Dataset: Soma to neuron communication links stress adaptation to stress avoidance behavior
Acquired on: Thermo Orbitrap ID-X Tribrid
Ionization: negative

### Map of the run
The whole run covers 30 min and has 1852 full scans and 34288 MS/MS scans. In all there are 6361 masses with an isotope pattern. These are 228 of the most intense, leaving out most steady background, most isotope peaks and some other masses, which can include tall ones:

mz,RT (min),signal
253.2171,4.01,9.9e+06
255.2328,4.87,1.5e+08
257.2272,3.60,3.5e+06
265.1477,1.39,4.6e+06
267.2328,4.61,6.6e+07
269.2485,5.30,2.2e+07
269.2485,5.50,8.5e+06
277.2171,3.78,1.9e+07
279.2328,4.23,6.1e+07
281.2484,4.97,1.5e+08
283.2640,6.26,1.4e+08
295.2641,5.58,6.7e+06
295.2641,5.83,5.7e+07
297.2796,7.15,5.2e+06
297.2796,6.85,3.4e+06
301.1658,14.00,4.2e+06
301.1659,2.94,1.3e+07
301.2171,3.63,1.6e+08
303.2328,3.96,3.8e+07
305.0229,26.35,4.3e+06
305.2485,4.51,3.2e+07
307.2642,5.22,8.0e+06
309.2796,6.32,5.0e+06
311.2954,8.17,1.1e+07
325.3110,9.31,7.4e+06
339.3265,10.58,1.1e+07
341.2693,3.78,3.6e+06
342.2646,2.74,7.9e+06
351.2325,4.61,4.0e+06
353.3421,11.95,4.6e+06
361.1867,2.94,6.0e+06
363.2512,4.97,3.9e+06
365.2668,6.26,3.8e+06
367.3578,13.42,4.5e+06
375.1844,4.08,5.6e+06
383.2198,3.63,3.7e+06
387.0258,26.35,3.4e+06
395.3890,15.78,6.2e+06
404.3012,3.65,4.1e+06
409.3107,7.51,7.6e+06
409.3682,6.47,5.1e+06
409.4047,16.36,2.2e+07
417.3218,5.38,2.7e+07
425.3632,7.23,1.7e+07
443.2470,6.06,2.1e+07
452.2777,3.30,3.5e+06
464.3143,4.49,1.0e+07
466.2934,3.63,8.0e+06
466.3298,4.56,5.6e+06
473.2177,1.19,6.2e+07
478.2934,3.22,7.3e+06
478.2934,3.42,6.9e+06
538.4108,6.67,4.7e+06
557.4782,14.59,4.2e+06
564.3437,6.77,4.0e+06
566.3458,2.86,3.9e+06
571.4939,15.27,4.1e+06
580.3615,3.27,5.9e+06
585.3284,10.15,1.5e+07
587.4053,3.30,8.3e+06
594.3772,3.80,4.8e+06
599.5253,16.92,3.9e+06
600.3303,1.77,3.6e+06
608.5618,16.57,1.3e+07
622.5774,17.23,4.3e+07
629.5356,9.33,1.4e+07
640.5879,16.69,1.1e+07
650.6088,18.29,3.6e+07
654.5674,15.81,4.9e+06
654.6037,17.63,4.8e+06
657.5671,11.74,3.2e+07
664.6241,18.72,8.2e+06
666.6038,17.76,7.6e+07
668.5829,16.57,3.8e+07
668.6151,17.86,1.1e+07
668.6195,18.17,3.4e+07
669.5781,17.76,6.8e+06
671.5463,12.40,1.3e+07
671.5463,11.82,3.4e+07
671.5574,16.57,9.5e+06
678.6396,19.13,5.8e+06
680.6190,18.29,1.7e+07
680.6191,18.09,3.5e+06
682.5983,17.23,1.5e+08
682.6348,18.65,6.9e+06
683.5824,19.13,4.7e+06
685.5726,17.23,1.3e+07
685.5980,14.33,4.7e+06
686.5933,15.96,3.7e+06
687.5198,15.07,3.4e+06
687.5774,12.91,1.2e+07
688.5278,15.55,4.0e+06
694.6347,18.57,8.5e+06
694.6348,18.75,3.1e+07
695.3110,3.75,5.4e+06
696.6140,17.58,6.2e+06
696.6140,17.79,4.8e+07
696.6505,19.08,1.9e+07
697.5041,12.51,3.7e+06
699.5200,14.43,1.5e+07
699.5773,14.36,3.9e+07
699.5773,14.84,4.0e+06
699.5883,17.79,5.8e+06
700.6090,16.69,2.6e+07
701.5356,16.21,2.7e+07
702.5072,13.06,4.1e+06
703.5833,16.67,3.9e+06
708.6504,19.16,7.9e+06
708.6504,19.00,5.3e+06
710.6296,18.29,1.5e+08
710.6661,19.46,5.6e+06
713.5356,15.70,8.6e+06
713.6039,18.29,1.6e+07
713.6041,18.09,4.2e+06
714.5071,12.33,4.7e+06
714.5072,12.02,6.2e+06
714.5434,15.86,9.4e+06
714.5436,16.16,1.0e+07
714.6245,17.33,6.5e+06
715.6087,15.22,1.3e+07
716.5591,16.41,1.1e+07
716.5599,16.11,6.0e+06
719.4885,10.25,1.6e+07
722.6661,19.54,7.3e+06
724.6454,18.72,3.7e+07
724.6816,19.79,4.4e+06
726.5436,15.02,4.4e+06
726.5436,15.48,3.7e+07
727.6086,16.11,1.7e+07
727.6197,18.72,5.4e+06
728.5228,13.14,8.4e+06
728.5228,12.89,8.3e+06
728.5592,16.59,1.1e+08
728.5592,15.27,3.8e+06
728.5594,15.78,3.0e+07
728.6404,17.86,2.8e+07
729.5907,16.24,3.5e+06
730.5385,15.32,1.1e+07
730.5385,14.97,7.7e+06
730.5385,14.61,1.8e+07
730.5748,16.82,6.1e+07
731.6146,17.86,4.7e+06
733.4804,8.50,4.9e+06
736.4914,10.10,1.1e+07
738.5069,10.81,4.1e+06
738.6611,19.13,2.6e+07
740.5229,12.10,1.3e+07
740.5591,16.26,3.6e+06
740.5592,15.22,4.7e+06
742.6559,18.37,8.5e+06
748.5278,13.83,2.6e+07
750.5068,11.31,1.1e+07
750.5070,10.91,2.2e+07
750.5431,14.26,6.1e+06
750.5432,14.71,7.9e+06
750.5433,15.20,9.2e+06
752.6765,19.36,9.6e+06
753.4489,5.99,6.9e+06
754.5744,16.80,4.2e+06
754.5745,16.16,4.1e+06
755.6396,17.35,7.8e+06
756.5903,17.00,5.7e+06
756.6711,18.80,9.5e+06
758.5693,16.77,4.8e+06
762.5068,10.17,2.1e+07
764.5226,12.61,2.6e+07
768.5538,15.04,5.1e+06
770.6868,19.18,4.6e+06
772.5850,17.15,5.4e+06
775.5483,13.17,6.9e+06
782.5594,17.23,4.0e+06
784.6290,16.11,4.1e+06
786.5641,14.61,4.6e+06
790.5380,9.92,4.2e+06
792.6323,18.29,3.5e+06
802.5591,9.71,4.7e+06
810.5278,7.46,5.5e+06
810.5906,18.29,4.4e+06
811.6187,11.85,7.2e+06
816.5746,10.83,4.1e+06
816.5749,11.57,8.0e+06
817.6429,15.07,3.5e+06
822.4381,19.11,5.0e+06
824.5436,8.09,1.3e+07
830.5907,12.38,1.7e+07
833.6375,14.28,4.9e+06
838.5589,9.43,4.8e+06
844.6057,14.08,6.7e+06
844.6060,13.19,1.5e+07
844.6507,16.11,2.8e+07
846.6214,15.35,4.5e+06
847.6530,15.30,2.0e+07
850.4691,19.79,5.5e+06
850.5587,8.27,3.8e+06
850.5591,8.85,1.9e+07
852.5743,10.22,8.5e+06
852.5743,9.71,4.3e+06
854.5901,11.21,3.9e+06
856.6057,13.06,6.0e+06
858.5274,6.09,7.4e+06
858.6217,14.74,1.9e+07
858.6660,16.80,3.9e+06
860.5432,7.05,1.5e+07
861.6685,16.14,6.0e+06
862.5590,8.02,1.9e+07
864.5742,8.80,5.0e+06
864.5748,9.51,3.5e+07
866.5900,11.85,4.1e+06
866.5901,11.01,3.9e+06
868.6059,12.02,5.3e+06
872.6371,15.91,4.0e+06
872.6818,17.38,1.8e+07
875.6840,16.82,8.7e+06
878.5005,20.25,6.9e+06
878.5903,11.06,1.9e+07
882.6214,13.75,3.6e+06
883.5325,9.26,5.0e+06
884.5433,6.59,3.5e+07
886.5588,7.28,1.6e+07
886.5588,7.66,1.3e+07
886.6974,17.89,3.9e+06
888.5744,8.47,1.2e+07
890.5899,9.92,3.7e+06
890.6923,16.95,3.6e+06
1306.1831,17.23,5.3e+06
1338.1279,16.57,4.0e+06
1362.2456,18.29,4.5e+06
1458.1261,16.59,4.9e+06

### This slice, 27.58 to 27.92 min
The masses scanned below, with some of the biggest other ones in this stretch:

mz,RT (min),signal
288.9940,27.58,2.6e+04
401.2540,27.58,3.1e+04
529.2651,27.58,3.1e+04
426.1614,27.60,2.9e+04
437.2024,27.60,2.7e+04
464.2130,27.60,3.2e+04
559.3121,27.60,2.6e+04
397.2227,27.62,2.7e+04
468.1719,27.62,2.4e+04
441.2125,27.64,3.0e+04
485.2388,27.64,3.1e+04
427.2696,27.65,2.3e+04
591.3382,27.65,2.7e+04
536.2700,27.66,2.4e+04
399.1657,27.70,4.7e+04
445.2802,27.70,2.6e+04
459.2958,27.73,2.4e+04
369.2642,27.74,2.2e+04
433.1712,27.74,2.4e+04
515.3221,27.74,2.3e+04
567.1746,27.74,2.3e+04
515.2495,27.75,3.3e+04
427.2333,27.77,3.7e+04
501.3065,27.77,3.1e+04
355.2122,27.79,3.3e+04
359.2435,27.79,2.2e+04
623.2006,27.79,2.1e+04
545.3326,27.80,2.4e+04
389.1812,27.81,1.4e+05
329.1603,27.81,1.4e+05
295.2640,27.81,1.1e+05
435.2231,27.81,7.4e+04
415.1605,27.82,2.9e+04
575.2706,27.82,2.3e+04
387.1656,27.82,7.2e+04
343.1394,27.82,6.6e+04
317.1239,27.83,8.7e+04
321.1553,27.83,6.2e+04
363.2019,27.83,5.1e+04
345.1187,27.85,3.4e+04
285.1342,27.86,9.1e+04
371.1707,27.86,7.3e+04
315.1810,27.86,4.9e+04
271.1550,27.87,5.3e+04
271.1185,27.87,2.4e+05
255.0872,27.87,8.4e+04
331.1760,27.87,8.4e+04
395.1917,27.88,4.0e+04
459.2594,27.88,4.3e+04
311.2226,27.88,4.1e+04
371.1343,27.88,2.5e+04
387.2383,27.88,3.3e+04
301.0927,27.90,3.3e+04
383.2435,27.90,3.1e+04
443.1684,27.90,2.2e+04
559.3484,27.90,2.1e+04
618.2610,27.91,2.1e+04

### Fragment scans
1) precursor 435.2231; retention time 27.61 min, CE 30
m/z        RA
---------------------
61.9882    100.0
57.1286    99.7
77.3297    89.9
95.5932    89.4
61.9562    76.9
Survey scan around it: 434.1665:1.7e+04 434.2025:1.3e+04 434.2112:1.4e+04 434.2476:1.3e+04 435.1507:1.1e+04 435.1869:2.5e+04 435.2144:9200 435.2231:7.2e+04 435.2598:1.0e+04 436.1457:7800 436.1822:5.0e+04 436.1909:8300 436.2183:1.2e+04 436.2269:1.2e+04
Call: Ion formula probably C20H35O10-. A better scan would help confirm this. Some main peaks are unassigned, so the spectrum may be mixed.

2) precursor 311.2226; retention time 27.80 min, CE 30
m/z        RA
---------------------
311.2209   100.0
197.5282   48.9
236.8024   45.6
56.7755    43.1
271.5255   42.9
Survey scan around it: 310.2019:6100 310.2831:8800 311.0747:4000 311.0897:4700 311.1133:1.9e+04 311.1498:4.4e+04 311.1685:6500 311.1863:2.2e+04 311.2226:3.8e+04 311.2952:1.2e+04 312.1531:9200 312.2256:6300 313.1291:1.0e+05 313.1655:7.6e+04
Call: Ion formula probably C18H31O4-. A better scan would help confirm this. Some main peaks are unassigned, so the spectrum may be mixed. The spectrum may be mixed.

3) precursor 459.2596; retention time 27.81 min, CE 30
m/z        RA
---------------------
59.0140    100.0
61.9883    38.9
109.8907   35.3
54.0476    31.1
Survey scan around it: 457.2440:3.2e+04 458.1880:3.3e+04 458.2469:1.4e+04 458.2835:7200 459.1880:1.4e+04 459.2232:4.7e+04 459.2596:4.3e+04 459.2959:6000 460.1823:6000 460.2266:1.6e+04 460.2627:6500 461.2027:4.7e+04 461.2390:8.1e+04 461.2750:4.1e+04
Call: Ion formula probably C23H39O9-. A better scan would help confirm this. The spectrum may be mixed.

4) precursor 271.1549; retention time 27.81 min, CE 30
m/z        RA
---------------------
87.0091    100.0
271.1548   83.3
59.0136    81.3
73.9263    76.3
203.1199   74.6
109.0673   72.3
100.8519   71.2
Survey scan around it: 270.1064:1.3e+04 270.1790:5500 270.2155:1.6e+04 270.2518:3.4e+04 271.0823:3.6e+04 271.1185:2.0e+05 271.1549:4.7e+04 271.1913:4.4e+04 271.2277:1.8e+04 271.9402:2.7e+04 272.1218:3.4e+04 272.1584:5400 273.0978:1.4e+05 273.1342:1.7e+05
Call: Ion formula probably C14H23O5-. A better scan would help confirm this. The spectrum may be mixed.

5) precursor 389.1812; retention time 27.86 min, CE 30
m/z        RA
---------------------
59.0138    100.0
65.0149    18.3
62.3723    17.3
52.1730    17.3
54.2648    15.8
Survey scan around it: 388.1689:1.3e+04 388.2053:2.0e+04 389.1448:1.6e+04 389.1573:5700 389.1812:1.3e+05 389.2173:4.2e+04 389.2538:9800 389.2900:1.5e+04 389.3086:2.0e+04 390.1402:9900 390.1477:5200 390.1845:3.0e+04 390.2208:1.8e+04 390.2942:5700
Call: Ion formula probably C18H29O9-.

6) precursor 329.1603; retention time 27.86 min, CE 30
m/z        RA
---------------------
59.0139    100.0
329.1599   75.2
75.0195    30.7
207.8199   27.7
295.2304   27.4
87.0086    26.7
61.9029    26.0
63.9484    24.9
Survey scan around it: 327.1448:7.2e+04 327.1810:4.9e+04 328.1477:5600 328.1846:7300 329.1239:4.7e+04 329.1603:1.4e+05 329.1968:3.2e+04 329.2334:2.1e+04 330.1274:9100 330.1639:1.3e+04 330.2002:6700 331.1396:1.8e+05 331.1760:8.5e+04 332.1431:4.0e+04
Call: Ion formula C16H25O7-; adduct and structure open. A better scan would help confirm this.

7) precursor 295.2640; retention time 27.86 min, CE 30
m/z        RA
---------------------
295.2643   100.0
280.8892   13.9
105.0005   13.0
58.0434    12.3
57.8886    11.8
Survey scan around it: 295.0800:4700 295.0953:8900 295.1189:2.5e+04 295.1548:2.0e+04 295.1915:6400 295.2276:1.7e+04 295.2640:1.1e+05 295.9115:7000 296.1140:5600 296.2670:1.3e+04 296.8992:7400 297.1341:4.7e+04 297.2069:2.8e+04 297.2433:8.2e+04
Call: Ion formula probably C19H35O2-. A better scan would help confirm this.

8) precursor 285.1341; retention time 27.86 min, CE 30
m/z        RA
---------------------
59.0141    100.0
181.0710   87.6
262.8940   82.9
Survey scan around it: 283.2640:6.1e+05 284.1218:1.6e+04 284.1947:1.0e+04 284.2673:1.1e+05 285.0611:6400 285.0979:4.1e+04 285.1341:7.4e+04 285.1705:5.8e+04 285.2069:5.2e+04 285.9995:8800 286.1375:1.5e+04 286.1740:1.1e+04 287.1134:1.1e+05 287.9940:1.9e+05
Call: Peaks explained: 181.0710 C6H13O6-, 59.0141 C2H3O2-. Ion formula probably C14H21O6-. The spectrum may be mixed.

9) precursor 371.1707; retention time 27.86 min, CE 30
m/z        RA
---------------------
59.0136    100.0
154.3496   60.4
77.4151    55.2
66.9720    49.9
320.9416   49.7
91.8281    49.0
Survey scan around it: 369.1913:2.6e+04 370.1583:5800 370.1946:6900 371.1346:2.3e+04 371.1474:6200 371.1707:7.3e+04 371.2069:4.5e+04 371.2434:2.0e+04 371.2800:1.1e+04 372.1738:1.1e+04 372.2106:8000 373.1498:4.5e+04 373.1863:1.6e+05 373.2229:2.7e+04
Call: Ion formula probably C18H27O8-. Some main peaks are unassigned, so the spectrum may be mixed. The spectrum may be mixed.

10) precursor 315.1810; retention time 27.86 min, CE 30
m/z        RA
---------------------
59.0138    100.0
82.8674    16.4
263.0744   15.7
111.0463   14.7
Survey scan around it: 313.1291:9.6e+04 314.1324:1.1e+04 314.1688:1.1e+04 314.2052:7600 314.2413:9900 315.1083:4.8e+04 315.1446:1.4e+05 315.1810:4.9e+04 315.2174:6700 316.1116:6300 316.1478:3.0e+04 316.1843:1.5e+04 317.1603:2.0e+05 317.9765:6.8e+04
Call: Ion formula probably C16H27O6-. The spectrum may be mixed.

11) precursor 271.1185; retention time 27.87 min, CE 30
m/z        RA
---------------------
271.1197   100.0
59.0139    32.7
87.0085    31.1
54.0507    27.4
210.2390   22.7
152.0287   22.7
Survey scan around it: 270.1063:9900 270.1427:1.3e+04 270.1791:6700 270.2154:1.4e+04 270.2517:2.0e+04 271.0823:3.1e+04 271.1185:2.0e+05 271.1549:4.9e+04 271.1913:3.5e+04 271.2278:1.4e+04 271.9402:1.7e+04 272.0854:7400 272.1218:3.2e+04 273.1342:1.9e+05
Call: Ion formula probably C13H19O6-. A better scan would help confirm this.

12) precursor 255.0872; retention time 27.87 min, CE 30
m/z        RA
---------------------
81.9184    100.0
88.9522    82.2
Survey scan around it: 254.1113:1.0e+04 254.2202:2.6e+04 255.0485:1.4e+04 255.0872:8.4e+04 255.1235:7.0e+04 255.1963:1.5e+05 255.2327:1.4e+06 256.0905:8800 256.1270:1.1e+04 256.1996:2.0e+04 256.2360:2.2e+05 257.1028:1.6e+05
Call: Ion formula probably C12H15O6-. A better scan would help confirm this. The spectrum may be mixed.

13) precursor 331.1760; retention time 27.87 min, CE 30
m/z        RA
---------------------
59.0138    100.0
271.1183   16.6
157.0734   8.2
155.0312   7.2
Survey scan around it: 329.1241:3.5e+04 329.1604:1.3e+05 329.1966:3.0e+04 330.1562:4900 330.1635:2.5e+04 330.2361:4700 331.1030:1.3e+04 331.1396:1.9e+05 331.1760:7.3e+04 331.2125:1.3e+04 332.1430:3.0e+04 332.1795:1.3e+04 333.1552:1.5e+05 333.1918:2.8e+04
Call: Ion formula probably C16H27O7-. The spectrum may be mixed.

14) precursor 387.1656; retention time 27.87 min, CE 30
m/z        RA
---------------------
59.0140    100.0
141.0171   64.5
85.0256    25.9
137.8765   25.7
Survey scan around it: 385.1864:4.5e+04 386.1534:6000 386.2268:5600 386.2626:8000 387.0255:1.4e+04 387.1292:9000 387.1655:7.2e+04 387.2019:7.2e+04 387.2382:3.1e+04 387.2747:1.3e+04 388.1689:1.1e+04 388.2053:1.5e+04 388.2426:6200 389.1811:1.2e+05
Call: Ion formula probably C18H27O9-. The spectrum may be mixed.

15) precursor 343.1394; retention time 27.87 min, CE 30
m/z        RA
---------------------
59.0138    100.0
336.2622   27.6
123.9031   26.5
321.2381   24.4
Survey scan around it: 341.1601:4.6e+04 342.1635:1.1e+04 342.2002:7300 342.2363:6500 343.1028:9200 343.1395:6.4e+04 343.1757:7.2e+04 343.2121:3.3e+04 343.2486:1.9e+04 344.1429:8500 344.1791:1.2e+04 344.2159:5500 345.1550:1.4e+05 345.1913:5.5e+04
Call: Ion formula probably C16H23O8-. The spectrum may be mixed.

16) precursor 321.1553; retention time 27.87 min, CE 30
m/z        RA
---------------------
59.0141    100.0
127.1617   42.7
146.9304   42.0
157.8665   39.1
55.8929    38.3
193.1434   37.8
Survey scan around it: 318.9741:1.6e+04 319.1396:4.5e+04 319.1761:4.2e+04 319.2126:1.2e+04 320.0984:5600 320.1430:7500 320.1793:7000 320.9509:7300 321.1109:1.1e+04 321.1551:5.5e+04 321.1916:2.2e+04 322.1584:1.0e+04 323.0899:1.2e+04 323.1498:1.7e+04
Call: Ion formula probably C14H25O8-. A better scan would help confirm this. Some main peaks are unassigned, so the spectrum may be mixed.

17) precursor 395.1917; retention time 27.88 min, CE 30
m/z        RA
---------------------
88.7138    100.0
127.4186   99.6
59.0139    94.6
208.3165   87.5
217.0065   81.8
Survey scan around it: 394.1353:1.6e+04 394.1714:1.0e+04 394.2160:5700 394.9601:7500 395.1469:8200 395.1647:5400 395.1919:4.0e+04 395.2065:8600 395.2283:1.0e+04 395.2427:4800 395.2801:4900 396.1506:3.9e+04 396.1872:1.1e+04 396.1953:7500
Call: Ion formula probably C17H31O10-. This ion alone may not settle the call. Some main peaks are unassigned, so the spectrum may be mixed. The spectrum may be mixed.

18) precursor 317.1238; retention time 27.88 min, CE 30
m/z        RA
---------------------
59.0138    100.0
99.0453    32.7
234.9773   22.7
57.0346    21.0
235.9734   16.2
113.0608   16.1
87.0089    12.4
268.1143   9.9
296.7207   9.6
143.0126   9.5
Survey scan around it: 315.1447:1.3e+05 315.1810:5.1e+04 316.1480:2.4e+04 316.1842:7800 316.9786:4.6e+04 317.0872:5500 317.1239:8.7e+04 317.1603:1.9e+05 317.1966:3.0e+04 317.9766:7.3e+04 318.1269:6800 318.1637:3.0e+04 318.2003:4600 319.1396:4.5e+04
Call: Ion formula probably C14H21O8-. This ion alone may not settle the call. The spectrum may be mixed.

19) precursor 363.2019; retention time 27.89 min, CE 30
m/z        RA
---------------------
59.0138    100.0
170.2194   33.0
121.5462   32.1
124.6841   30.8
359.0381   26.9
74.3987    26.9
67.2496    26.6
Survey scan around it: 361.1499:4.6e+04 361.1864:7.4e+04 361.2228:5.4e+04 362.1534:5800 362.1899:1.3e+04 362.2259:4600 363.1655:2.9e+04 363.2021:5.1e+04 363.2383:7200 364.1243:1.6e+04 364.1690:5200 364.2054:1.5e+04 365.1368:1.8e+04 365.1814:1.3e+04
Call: Ion formula probably C17H31O8-. Some main peaks are unassigned, so the spectrum may be mixed.

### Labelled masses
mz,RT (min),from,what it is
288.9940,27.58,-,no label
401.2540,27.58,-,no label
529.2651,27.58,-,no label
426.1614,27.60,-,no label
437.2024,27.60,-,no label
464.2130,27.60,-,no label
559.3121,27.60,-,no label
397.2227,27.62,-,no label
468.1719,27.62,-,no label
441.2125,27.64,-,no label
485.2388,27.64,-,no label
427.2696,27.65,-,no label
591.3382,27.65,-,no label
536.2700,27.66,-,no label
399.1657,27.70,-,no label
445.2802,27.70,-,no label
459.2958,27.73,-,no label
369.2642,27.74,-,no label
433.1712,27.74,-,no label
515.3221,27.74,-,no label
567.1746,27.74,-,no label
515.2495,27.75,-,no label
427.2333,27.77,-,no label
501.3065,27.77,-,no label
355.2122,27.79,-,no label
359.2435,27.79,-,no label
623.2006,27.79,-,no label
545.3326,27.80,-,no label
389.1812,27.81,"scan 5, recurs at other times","tentatively C18H29O9- (perhaps background, or a peak's tail)"
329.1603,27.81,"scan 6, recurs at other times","probably C16H25O7- (perhaps background, or a peak's tail)"
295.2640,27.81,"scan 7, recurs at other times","tentatively C19H35O2- (perhaps background, or a peak's tail)"
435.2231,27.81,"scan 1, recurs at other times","tentatively C20H35O10- (the spectrum may be mixed) (perhaps background, or a peak's tail)"
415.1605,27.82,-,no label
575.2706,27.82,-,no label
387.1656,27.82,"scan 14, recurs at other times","tentatively C18H27O9- (the spectrum may be mixed) (perhaps background, or a peak's tail)"
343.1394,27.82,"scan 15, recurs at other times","tentatively C16H23O8- (the spectrum may be mixed) (perhaps background, or a peak's tail)"
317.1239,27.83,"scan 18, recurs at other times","tentatively C14H21O8- (the spectrum may be mixed) (perhaps background, or a peak's tail)"
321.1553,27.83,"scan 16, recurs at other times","tentatively C14H25O8- (the spectrum may be mixed) (perhaps background, or a peak's tail)"
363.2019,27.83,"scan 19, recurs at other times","tentatively C17H31O8- (the spectrum may be mixed) (perhaps background, or a peak's tail)"
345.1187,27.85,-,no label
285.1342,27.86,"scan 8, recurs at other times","tentatively C14H21O6- (the spectrum may be mixed) (perhaps background, or a peak's tail)"
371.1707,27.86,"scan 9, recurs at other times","tentatively C18H27O8- (the spectrum may be mixed) (perhaps background, or a peak's tail)"
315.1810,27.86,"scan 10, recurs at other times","tentatively C16H27O6- (the spectrum may be mixed) (perhaps background, or a peak's tail)"
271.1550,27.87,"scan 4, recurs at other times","tentatively C14H23O5- (the spectrum may be mixed) (perhaps background, or a peak's tail)"
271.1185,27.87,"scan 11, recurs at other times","tentatively C13H19O6- (perhaps background, or a peak's tail)"
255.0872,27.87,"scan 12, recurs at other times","tentatively C12H15O6- (the spectrum may be mixed) (perhaps background, or a peak's tail)"
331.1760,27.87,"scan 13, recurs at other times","tentatively C16H27O7- (the spectrum may be mixed) (perhaps background, or a peak's tail)"
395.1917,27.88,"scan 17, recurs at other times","tentatively C17H31O10- (the spectrum may be mixed) (perhaps background, or a peak's tail)"
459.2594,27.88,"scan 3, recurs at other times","tentatively C23H39O9- (the spectrum may be mixed) (perhaps background, or a peak's tail)"
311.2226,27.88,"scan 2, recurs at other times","tentatively C18H31O4- (the spectrum may be mixed) (perhaps background, or a peak's tail)"
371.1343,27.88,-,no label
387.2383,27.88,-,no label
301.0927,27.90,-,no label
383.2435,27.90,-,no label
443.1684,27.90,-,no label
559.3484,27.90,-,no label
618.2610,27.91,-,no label